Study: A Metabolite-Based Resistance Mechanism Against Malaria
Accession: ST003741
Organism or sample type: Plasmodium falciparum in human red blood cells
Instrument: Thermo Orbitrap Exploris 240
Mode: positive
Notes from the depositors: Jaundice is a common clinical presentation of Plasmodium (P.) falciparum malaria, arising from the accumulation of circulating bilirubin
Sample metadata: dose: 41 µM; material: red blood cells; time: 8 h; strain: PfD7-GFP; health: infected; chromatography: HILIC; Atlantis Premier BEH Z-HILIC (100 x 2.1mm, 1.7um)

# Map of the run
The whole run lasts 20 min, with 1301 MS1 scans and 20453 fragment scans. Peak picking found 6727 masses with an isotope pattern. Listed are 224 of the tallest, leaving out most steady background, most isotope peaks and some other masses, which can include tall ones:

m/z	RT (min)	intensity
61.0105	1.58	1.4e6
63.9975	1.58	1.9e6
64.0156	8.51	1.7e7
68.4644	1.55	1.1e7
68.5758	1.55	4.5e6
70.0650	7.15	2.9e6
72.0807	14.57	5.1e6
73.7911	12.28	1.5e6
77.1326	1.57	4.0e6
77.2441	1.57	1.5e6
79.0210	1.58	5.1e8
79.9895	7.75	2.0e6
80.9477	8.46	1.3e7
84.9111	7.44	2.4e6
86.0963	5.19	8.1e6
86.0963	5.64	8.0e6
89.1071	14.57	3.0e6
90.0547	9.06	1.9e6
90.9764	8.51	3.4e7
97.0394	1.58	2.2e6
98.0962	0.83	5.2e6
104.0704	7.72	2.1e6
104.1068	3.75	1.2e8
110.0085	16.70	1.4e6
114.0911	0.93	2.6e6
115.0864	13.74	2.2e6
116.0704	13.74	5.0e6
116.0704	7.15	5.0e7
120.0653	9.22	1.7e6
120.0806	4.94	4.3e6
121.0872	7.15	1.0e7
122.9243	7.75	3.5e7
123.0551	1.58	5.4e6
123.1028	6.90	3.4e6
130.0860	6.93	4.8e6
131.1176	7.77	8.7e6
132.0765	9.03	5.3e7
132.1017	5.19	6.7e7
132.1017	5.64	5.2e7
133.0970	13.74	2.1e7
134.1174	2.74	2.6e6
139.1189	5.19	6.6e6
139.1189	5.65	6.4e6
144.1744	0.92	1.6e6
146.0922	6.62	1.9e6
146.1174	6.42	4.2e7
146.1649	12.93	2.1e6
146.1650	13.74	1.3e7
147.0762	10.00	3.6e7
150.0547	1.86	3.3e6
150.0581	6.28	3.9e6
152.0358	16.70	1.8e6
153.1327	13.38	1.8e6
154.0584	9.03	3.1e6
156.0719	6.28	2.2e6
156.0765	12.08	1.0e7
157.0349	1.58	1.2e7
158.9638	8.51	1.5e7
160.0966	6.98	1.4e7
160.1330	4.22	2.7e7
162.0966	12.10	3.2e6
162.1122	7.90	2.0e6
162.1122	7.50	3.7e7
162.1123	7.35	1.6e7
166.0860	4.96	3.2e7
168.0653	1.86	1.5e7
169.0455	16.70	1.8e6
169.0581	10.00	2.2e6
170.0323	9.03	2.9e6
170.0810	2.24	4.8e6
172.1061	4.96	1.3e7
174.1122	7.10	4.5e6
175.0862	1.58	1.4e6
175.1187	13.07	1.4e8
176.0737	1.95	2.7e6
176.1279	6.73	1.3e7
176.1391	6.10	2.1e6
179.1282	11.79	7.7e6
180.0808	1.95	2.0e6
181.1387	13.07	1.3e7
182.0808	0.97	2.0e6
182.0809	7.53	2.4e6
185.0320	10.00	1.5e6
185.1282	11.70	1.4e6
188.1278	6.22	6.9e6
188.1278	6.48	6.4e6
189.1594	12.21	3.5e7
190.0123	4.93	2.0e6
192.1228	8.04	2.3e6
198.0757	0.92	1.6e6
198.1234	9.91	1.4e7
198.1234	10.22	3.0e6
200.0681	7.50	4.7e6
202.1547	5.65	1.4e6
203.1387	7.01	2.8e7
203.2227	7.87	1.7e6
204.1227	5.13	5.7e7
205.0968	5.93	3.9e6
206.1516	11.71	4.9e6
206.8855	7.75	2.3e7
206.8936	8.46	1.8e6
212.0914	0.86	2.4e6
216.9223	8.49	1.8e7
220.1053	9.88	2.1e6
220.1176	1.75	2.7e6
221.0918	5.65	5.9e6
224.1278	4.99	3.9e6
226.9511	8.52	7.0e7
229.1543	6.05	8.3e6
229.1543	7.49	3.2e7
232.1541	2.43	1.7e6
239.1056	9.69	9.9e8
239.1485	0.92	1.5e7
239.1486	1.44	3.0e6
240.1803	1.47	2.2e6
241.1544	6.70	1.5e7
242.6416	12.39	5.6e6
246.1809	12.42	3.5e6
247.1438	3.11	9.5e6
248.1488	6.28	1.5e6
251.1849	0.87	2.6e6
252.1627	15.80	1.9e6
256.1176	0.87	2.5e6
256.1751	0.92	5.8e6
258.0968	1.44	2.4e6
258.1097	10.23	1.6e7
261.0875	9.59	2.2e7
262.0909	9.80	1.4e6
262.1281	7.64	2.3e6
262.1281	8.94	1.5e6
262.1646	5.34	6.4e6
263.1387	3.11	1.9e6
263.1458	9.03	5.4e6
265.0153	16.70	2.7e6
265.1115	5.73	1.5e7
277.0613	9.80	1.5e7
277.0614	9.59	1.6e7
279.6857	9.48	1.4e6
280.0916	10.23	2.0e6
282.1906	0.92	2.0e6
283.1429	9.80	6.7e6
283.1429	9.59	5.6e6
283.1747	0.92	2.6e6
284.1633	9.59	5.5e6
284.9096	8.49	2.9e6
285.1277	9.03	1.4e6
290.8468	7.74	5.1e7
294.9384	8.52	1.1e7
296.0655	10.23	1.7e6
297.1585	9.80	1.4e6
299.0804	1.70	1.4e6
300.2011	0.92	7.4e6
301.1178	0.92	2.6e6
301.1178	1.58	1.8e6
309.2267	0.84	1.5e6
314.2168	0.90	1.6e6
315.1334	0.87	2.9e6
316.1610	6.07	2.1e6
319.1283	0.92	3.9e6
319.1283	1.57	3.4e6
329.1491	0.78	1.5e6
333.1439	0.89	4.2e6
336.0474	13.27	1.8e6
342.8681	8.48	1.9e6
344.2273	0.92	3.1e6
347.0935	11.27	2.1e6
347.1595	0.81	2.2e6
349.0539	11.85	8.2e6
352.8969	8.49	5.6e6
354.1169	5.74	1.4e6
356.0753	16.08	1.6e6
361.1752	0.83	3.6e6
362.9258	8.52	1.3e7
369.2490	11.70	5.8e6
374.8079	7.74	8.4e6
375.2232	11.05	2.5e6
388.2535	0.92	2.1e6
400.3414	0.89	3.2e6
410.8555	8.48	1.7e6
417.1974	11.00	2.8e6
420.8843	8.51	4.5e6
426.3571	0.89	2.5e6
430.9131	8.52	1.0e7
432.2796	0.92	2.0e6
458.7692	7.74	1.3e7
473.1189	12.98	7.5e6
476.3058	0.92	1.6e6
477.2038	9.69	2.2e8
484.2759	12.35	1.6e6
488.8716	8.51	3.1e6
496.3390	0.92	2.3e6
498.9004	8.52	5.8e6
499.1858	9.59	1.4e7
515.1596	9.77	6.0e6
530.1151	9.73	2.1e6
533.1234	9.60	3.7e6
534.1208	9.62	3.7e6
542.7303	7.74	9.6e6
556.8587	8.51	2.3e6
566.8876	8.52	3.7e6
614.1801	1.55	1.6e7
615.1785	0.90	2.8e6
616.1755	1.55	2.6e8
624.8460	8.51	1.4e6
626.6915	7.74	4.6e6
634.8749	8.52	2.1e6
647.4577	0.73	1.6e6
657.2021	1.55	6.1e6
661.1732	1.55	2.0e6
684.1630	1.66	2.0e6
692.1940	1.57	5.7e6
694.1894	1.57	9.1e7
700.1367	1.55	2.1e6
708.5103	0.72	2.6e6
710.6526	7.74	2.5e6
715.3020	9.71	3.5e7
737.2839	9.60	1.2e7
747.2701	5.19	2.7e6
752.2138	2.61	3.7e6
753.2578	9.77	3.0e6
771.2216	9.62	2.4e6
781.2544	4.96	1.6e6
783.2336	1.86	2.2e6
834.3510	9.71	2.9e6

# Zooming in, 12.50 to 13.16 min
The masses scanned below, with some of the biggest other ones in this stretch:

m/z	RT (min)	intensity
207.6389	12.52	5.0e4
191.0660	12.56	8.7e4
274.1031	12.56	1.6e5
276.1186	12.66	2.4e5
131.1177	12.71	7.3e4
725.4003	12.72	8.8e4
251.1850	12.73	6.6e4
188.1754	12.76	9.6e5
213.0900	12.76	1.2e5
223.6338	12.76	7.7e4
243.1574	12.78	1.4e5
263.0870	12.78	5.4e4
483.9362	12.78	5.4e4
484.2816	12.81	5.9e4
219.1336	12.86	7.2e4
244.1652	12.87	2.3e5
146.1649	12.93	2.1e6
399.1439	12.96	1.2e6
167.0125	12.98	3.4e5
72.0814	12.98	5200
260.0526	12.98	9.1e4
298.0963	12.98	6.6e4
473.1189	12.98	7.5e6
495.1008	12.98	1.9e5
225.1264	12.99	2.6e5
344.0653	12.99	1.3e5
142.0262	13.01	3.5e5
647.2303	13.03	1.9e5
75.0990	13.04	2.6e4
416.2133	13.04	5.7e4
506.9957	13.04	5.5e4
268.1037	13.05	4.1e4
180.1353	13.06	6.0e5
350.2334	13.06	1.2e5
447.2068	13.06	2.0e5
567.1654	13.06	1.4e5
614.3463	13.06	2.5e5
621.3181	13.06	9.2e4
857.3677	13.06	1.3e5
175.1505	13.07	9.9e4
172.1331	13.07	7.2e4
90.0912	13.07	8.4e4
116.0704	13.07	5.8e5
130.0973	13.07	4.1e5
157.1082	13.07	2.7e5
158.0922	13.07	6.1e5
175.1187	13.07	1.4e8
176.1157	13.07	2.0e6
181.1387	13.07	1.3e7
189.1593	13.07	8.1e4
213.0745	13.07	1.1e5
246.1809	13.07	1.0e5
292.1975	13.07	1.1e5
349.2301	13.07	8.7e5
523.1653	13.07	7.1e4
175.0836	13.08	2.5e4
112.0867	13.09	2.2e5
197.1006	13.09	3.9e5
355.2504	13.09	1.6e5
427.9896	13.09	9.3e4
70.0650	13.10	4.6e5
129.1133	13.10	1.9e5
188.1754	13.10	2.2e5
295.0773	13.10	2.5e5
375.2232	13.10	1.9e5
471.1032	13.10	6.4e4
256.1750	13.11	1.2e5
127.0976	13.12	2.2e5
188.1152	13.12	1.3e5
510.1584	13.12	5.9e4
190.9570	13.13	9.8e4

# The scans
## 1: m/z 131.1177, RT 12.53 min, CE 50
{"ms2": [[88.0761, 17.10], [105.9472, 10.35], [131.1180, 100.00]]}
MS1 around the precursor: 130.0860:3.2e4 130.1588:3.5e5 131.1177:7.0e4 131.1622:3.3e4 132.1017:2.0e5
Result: Likely formula C6H14N2O ([M+H]+, ion C6H15N2O+). A better scan would help confirm this.
Peak assignments: 131.1180 = C6H15N2O+ precursor; 88.0761 = C4H10NO+ (loss of C2H5N)
Candidates for C6H14N2O [M+H]+, with the chance of each: 1-Piperazineethanol, OCCN1CCNCC1, p=11%; none of these, p=89%

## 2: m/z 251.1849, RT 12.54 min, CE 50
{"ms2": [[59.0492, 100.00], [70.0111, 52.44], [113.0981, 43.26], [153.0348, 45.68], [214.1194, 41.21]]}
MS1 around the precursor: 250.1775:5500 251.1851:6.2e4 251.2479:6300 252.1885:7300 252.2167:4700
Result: Ion formula C12H27O5+; adduct and structure open. Some main peaks are unassigned, so the spectrum may be mixed.

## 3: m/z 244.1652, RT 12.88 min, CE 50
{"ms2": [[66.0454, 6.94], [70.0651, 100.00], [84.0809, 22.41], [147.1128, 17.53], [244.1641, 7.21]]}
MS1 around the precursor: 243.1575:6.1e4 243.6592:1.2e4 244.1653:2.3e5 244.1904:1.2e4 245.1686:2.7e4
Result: Likely formula C11H21N3O3 ([M+H]+, ion C11H22N3O3+). Likely class: Carboxylic acids and derivatives.
Peak assignments: 244.1641 = C11H22N3O3+ precursor; 147.1128 = C6H15N2O2+ (loss of C5H7NO); 84.0809 = C5H10N+ (loss of C6H12N2O3); 70.0651 = C4H8N+ (loss of C7H14N2O3)
Candidates for C11H21N3O3 [M+H]+, with the chance of each: N6-Prolyl-Lysine, NC(CCCCNC(=O)C1CCCN1)C(=O)O, p=10%; prolyllysine, NCCCCC(NC(=O)C1CCCN1)C(=O)O, p=6%; none of these, p=84%

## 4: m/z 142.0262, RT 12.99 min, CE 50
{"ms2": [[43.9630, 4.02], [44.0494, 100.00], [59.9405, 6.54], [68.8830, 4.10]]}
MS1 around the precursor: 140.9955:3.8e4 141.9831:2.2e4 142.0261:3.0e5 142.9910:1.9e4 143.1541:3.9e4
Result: Ion formula C2H9NO4P+; adduct and structure open.
Peak assignments: 44.0494 = C2H6N+ (loss of H3PO4)
Candidates for C2H8NO4P [M+H]+, with the chance of each: Ethanolamine phosphate, NCCOP(=O)(O)O, p=30%; none of these, p=70%

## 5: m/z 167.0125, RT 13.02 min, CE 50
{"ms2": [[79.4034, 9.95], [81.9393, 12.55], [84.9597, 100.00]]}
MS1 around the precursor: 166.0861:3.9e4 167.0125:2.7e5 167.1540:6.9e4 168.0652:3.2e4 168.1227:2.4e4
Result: Reads as inorganic or metal-containing ion. A better scan would help confirm this.

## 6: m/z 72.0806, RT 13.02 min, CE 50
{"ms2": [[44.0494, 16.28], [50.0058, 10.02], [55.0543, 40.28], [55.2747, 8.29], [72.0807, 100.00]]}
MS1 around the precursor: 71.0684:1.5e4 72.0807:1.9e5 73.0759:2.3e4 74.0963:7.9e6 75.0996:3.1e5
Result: Likely formula C4H9N ([M+H]+, ion C4H10N+).
Peak assignments: 72.0807 = C4H10N+ precursor; 55.0543 = C4H7+ (loss of NH3); 44.0494 = C2H6N+ (loss of C2H4)
Candidates for C4H9N [M+H]+, with the chance of each: Pyrrolidine, C1CCNC1, p=18%; none of these, p=82%

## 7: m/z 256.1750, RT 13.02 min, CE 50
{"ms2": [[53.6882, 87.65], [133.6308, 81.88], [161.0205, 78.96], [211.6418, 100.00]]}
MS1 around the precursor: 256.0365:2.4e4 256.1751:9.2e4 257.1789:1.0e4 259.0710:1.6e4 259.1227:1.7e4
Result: Ion formula C10H26NO6+; adduct and structure open. Another ion of the same compound would help confirm this. Some main peaks are unassigned, so the spectrum may be mixed.

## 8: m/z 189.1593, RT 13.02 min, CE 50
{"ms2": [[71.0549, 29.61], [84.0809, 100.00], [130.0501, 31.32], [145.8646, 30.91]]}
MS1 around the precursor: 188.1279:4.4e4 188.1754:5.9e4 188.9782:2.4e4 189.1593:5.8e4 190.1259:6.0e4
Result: Ion formula probably C9H21N2O2+.
Peak assignments: 84.0809 = C5H10N+ (loss of C4H11NO2)

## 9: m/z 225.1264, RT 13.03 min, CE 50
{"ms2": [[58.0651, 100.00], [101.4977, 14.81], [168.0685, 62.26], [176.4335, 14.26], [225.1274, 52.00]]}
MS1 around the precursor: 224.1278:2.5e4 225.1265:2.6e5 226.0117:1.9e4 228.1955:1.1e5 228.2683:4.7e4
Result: Ion formula C8H21N2O3S+; adduct and structure open. Likely class: Organic sulfonic acids and derivatives.
Peak assignments: 225.1274 = C8H21N2O3S+ precursor; 168.0685 = C5H14NO3S+ (loss of C3H7N); 58.0651 = C3H8N+ (loss of C5H13NO3S)

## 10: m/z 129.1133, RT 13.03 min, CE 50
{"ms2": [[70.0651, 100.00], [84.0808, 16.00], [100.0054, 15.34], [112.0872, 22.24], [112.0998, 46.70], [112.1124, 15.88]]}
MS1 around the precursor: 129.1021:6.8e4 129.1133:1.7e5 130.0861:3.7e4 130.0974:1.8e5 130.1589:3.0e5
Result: Likely formula C5H12N4 ([M+H]+, ion C5H13N4+).
Peak assignments: 112.0872 = C5H10N3+ (loss of NH3); 70.0651 = C4H8N+ (loss of CH5N3)
Candidates for C5H12N4 [M+H]+, with the chance of each: N=CCCCNC(=N)N (in silico), p=15%; none of these, p=85%

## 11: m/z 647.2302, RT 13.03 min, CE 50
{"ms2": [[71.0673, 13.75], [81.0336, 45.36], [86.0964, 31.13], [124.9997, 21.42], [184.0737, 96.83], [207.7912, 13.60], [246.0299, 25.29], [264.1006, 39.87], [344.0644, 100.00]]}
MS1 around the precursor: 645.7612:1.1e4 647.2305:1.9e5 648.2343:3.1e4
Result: No confident formula. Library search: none.

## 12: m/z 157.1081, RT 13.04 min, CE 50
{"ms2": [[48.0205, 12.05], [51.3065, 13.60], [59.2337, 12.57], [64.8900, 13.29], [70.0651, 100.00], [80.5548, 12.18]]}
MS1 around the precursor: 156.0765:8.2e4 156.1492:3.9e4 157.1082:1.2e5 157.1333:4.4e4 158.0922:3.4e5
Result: Ion formula C6H13N4O+; adduct and structure open.
Peak assignments: 70.0651 = C4H8N+ (loss of C2H5N3O)

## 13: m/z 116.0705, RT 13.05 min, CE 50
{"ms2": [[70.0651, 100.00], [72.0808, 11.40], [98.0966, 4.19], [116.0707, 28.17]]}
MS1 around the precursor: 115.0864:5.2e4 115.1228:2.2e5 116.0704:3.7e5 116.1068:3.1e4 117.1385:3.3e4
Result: Likely formula C5H9NO2 ([M+H]+, ion C5H10NO2+). Likely class: Carboxylic acids and derivatives.
Peak assignments: 116.0707 = C5H10NO2+ precursor; 72.0808 = C4H10N+ (loss of CO2); 70.0651 = C4H8N+ (loss of CH2O2)
Candidates for C5H9NO2 [M+H]+, with the chance of each: Proline, O=C(O)C1CCCN1, p=34%; none of these, p=66%

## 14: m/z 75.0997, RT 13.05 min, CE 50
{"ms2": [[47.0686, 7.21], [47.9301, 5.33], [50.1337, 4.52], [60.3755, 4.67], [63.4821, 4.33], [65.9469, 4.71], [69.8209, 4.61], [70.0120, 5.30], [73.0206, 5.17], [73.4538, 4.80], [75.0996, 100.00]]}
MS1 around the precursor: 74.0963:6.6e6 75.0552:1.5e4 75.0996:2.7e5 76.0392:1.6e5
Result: Ion formula C4H12N+; adduct and structure open. What was isolated is the M+1 isotope of that ion.

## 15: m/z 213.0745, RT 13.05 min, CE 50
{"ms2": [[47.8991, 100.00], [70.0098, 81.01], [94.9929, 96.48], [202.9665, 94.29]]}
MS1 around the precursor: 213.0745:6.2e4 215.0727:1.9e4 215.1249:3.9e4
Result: Ion formula C6H14KN4O2+; adduct and structure open. Another ion of the same compound would help confirm this. Some main peaks are unassigned, so the spectrum may be mixed.

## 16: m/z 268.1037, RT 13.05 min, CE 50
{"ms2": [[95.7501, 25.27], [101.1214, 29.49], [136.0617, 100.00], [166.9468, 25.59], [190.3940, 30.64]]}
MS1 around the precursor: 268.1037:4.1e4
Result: Likely formula C10H13N5O4 ([M+H]+, ion C10H14N5O4+). Some main peaks are unassigned, so the spectrum may be mixed.

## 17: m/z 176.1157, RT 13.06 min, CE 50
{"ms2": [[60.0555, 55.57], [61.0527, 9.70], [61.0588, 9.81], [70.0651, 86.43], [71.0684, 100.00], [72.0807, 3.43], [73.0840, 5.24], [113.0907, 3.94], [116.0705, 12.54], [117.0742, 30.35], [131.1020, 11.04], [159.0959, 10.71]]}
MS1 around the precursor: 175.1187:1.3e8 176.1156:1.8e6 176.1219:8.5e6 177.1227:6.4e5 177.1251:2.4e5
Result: No confident formula. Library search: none. The spectrum may be mixed.

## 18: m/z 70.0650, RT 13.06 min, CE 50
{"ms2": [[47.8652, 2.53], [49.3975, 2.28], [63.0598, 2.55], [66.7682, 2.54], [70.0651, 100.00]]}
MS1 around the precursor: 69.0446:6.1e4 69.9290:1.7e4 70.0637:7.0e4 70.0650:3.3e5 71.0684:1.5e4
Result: Comes out with scan 13, which has this ion among its fragments, so it may be a piece formed before the scan. From this scan alone: Ion formula C4H8N+; adduct and structure open. May be an in-source fragment.

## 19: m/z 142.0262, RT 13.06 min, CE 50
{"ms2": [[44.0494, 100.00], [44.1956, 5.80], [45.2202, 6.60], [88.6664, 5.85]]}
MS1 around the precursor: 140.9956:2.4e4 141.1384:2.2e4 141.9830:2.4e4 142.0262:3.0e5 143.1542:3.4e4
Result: Tentatively Ethanolamine phosphate, NCCOP(=O)(O)O (C2H8NO4P, [M+H]+). A better scan would help confirm this.
Peak assignments: 44.0494 = C2H6N+ (loss of H3PO4)
Candidates for C2H8NO4P [M+H]+, with the chance of each: Ethanolamine phosphate, NCCOP(=O)(O)O, p=56%; none of these, p=44%

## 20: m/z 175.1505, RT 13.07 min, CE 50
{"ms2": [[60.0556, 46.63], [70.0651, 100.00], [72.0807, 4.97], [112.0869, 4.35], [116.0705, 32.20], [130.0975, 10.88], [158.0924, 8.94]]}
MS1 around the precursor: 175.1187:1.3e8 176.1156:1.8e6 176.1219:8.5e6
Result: No confident formula. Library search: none. The spectrum may be mixed.

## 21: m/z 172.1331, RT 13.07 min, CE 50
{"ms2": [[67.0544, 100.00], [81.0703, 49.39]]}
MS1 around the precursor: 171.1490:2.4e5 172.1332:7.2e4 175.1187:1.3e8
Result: Ion formula C9H18NO2+; adduct and structure open. A better scan would help confirm this.
Peak assignments: 81.0703 = C6H9+ (loss of C3H9NO2); 67.0544 = C5H7+ (loss of C4H11NO2)

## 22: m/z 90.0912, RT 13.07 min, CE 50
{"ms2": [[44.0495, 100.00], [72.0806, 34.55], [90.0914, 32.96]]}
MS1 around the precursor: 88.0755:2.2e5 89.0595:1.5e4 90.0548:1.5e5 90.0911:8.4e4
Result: Likely formula C4H11NO ([M+H]+, ion C4H12NO+). Likely class: Organonitrogen compounds. The spectrum may be mixed.
Peak assignments: 90.0914 = C4H12NO+ precursor; 72.0806 = C4H10N+ (loss of H2O); 44.0495 = C2H6N+ (loss of C2H6O)
Candidates for C4H11NO [M+H]+, with the chance of each: Dimethylethanolamine, CN(C)CCO, p=40%; 2-(ethylamino)ethanol, CCNCCO, p=12%; 3-(methylamino)propan-1-ol, CNCCCO, p=4%; none of these, p=44%

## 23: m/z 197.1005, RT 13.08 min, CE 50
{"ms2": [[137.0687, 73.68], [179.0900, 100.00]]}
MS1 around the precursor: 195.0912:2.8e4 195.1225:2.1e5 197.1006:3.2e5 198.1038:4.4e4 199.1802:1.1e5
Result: Elutes with scan 15, and the two masses fit one molecule, C6H14N4O2, as [M+K]+ there and [M+Na]+ here. That would make the ion C6H14N4NaO2+.
Peak assignments: 179.0900 = C6H12N4NaO+ (loss of H2O); 137.0687 = C5H10N2NaO+ (loss of CH4N2O)
Candidates for C6H14N4O2 [M+Na]+, with the chance of each: Arginine, NC(N)=NCCCC(N)C(=O)O, p=15%; none of these, p=85%

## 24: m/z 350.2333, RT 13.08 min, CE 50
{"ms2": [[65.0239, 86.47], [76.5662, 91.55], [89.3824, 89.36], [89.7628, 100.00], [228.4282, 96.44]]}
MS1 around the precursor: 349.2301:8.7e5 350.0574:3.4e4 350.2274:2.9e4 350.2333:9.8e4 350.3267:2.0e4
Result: Ion formula C12H29N8O4+; adduct and structure open. What was isolated is the M+1 isotope of that ion.

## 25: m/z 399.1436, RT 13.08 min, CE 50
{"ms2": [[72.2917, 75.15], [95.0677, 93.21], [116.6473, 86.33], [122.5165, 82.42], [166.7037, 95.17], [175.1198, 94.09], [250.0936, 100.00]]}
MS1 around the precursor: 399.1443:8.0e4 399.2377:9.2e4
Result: [M]+ of C15H23N6O5S: S-adenosyl-L-methionine, C[S+](CCC(N)C(=O)O)CC1OC(n2cnc3c(N)ncnc32)C(O)C1O. Some main peaks are unassigned, so the spectrum may be mixed. The spectrum may be mixed.

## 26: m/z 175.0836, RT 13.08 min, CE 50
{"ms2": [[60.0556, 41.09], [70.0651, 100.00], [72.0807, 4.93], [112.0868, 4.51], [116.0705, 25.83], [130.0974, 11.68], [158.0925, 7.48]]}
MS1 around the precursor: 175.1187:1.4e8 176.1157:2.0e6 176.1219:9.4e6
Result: No confident formula. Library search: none. The spectrum may be mixed.

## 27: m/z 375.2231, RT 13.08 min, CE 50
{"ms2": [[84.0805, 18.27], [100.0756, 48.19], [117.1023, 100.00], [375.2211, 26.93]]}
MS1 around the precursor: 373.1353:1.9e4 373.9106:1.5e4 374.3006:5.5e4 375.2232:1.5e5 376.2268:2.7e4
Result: Ion formula probably C16H31N4O6+.
Peak assignments: 375.2211 = C16H31N4O6+ precursor; 117.1023 = C5H13N2O+; 100.0756 = C5H10NO+; 84.0805 = C5H10N+

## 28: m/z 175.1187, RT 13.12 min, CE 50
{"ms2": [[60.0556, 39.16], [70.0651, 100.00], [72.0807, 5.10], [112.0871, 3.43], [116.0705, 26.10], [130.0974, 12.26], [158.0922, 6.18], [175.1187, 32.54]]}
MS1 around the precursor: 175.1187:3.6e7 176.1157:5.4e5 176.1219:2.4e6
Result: Elutes with scan 15, and together they fit one molecule, C6H14N4O2, as [M+K]+ there and [M+H]+ here. [M+H]+, C6H14N4O2, N=C(N)NCCCC(N)C(=O)O, Arginine [level 2]. Class: Carboxylic acids and derivatives.
Peak assignments: 175.1187 = C6H15N4O2+ precursor; 158.0922 = C6H12N3O2+ (loss of NH3); 130.0974 = C5H12N3O+ (loss of CH3NO); 116.0705 = C5H10NO2+ (*CCCC(N)C(=O)O); 112.0871 = C5H10N3+ (loss of CH5NO2); 72.0807 = C4H10N+ (loss of C2H5N3O2); 70.0651 = C4H8N+ (loss of C2H7N3O2)

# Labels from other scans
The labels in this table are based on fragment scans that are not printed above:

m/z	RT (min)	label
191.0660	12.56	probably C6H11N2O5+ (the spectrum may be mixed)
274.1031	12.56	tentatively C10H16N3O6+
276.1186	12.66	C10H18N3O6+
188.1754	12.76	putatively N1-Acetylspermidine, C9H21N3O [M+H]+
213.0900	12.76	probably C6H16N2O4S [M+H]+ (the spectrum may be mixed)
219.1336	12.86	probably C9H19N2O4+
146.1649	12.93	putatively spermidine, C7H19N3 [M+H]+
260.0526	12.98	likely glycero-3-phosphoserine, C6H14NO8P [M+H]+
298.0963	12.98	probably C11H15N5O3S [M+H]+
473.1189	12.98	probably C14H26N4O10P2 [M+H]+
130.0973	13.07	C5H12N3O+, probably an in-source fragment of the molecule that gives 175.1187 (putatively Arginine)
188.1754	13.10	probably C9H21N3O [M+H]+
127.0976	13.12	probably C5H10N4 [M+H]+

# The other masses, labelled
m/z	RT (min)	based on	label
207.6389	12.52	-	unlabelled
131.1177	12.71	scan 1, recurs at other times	probably C6H14N2O [M+H]+ (perhaps background, or a peak's tail)
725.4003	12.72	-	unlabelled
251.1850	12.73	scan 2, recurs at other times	probably C12H27O5+ (the spectrum may be mixed) (perhaps background, or a peak's tail)
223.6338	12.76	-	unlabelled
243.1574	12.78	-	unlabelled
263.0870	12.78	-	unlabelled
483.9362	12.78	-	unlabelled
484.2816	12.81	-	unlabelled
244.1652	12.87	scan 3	probably C11H21N3O3 [M+H]+
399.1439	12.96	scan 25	likely S-adenosyl-L-methionine, C15H23N6O5S [M]+ (the spectrum may be mixed)
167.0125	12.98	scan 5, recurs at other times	probably an inorganic or metal-containing ion (perhaps background, or a peak's tail)
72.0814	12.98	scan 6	probably C4H9N [M+H]+
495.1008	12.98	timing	probably [M+Na]+ of the molecule that gives 473.1189 (C14H26N4O10P2)
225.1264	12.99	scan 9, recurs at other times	C8H21N2O3S+ (perhaps background, or a peak's tail)
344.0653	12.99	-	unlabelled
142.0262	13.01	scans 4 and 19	tentatively Ethanolamine phosphate, C2H8NO4P [M+H]+
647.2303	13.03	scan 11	unlabelled
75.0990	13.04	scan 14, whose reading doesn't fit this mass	unlabelled
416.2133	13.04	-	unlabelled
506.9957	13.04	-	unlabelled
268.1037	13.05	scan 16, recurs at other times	probably C10H13N5O4 [M+H]+ (the spectrum may be mixed) (perhaps background, or a peak's tail)
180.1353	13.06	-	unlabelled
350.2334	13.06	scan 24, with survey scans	probably an isotope peak of 349.2301
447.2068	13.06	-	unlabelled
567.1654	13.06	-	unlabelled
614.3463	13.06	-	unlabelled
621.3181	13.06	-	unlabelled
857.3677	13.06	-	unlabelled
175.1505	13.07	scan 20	unlabelled
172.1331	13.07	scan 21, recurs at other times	probably C9H18NO2+ (perhaps background, or a peak's tail)
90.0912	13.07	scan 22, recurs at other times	probably C4H11NO [M+H]+ (the spectrum may be mixed) (perhaps background, or a peak's tail)
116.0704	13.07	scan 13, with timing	C5H10NO2+, probably an in-source fragment of the molecule that gives 175.1187 (putatively Arginine)
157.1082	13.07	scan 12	C6H13N4O+
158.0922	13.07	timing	probably [M+H-NH3]+ of the molecule that gives 175.1187 (putatively Arginine)
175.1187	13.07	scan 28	putatively Arginine, C6H14N4O2 [M+H]+
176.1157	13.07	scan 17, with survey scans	probably an isotope peak of 175.1187
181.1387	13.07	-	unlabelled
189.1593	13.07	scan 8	tentatively C9H21N2O2+
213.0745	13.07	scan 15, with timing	probably [M+K]+ of the molecule that gives 175.1187 (putatively Arginine)
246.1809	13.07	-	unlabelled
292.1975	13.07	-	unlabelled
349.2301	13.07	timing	probably [2M+H]+ of the molecule that gives 175.1187 (putatively Arginine)
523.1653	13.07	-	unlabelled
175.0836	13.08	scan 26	unlabelled
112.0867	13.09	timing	probably [M+H-NH3]+ of the molecule that gives 129.1133 (C5H12N4)
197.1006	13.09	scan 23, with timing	probably [M+Na]+ of the molecule that gives 175.1187 (putatively Arginine)
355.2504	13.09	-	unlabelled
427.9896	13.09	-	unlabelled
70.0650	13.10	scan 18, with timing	C4H8N+, probably an in-source fragment of the molecule that gives 175.1187 (putatively Arginine)
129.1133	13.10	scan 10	probably C5H12N4 [M+H]+
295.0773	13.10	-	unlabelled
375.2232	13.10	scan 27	tentatively C16H31N4O6+
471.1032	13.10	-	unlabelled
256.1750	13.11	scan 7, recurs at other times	probably C10H26NO6+ (the spectrum may be mixed) (perhaps background, or a peak's tail)
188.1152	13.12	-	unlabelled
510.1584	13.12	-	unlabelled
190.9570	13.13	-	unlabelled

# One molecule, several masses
- At 12.98 min, 2 masses probably come from one molecule, C14H26N4O10P2: 473.1189 [M+H]+ and 495.1008 [M+Na]+.
- At 13.07 min, 8 masses probably come from one molecule, putatively Arginine (C6H14N4O2): 175.1187 [M+H]+, 197.1006 [M+Na]+, 213.0745 [M+K]+, 349.2301 [2M+H]+, 158.0922 [M+H-NH3]+, 70.0650 fragment, 116.0704 fragment and 130.0973 fragment.
- At 13.10 min, 2 masses probably come from one molecule, C5H12N4: 129.1133 [M+H]+ and 112.0867 [M+H-NH3]+.